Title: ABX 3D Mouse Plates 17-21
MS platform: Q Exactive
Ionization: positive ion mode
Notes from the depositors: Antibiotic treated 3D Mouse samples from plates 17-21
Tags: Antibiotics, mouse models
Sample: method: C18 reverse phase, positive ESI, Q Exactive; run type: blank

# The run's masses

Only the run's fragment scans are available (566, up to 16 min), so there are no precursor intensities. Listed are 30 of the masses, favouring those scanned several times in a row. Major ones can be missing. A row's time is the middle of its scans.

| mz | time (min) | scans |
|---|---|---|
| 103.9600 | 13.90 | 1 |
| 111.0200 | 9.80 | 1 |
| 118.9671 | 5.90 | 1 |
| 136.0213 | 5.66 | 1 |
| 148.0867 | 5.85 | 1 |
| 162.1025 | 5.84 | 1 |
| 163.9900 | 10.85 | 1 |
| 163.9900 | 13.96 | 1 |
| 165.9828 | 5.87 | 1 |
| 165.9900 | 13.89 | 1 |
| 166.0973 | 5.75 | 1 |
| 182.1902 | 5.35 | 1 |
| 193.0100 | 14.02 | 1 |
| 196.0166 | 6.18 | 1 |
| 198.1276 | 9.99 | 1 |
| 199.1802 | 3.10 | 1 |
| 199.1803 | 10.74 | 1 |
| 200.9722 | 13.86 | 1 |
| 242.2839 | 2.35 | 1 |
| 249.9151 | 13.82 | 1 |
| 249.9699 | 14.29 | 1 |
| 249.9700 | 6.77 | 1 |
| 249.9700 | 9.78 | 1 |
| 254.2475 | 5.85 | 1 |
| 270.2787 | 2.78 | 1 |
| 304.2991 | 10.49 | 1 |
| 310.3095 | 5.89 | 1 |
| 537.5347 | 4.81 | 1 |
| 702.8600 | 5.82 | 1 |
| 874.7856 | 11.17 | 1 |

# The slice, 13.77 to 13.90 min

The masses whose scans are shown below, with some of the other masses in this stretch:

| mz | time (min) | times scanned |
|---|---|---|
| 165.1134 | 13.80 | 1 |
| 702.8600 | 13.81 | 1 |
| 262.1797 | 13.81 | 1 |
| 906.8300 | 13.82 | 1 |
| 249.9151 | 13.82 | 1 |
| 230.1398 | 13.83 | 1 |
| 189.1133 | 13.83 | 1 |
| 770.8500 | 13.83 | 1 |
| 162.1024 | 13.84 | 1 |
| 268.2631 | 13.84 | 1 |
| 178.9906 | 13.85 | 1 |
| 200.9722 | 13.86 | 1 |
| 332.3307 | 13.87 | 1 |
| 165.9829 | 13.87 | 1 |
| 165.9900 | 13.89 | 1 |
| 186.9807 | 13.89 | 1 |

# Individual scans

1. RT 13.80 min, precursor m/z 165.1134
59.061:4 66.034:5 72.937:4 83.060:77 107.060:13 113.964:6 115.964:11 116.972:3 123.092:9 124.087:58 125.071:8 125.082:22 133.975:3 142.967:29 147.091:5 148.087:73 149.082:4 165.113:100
Composition C8H13N4+; not identified further. (p = 1.00).
Peaks:
59.061: C2H7N2+
66.034: C4H4N+ (C4H9N3 lost)
83.060: C4H7N2+ (C4H6N2 lost)
107.060: C6H7N2+ (C2H6N2 lost)
123.092: C7H11N2+ (CH2N2 lost)
124.087: C6H10N3+ (C2H3N lost)
125.082: C5H9N4+ (C3H4 lost)
148.087: C8H10N3+ (NH3 lost)
149.082: C7H9N4+ (CH4 lost)
165.113: C8H13N4+ precursor

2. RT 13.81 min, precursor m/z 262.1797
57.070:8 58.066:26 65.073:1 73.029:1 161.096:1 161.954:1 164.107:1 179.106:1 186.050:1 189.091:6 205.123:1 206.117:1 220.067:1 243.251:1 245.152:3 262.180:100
Composition C16H24NO2+; not identified further. (p = 1.00).
Peaks:
57.070: C4H9+
58.066: C3H8N+
164.107: C10H14NO+ (C6H10O lost)
179.106: C11H15O2+ (C5H9N lost)
189.091: C12H13O2+ (C4H11N lost)
205.123: C13H17O2+ (C3H7N lost)
206.117: C12H16NO2+ (C4H8 lost)
262.180: C16H24NO2+ precursor

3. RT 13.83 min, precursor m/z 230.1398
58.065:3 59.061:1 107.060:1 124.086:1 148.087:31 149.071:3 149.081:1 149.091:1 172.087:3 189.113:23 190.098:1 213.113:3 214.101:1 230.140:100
Composition C12H16N5+; not identified further. (p = 1.00).
Peaks:
58.065: C3H8N+
107.060: C6H7N2+
148.087: C8H10N3+ (C4H6N2 lost)
172.087: C10H10N3+ (C2H6N2 lost)
189.113: C10H13N4+ (C2H3N lost)
213.113: C12H13N4+ (NH3 lost)
230.140: C12H16N5+ precursor

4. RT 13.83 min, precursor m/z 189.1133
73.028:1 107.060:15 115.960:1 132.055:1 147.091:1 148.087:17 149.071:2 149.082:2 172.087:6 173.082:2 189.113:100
Composition C10H13N4+; not identified further. Possibly formed in the source. (p = 0.99).
Peaks:
107.060: C6H7N2+ (C4H6N2 lost)
132.055: C7H6N3+ (C3H7N lost)
147.091: C9H11N2+ (CH2N2 lost)
148.087: C8H10N3+ (C2H3N lost)
149.082: C7H9N4+ (C3H4 lost)
172.087: C10H10N3+ (NH3 lost)
173.082: C9H9N4+ (CH4 lost)
189.113: C10H13N4+ precursor

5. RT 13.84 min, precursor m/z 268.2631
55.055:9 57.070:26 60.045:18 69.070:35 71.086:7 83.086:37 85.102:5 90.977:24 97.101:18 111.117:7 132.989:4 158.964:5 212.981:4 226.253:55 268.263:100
Composition C17H34NO+; not identified further. (p = 1.00).
Peaks:
55.055: C4H7+
57.070: C4H9+
60.045: C2H6NO+
69.070: C5H9+
71.086: C5H11+
83.086: C6H11+
85.102: C6H13+
97.101: C7H13+
111.117: C8H15+
226.253: C15H32N+ (C2H2O lost)
268.263: C17H34NO+ precursor

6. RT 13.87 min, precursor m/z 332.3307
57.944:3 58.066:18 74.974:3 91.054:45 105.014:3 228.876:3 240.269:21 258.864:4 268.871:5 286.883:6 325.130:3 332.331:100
Benzyl-dimethyl-tetradecylammonium, CCCCCCCCCCCCCC[N+](C)(C)Cc1ccccc1 or a close isomer (C23H42N, [M]+). (p = 0.96).
Peaks:
58.066: C3H8N+
91.054: C7H7+
240.269: C16H34N+ (C7H8 lost)
332.331: C23H42N+ precursor
Ranked candidates for C23H42N [M]+:
Benzyl-dimethyl-tetradecylammonium, CCCCCCCCCCCCCC[N+](C)(C)Cc1ccccc1 (0.43)
not listed (0.57)

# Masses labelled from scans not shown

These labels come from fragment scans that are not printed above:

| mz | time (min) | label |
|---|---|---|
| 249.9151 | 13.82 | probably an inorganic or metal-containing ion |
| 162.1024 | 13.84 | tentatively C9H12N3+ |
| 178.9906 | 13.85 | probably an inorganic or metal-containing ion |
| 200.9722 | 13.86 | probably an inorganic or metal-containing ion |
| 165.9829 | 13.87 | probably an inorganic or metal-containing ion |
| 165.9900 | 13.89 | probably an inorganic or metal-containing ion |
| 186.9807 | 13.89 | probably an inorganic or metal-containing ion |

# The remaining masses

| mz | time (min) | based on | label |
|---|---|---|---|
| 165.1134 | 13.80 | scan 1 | C8H13N4+ |
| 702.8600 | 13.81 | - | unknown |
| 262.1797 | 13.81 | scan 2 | C16H24NO2+ |
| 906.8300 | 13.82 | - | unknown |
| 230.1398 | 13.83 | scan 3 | C12H16N5+ |
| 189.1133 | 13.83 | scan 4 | C10H13N4+ |
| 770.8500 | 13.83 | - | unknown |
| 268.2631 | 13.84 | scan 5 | C17H34NO+ |
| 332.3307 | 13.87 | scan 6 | Benzyl-dimethyl-tetradecylammonium or an isomer, C23H42N [M]+, usually a lab contaminant |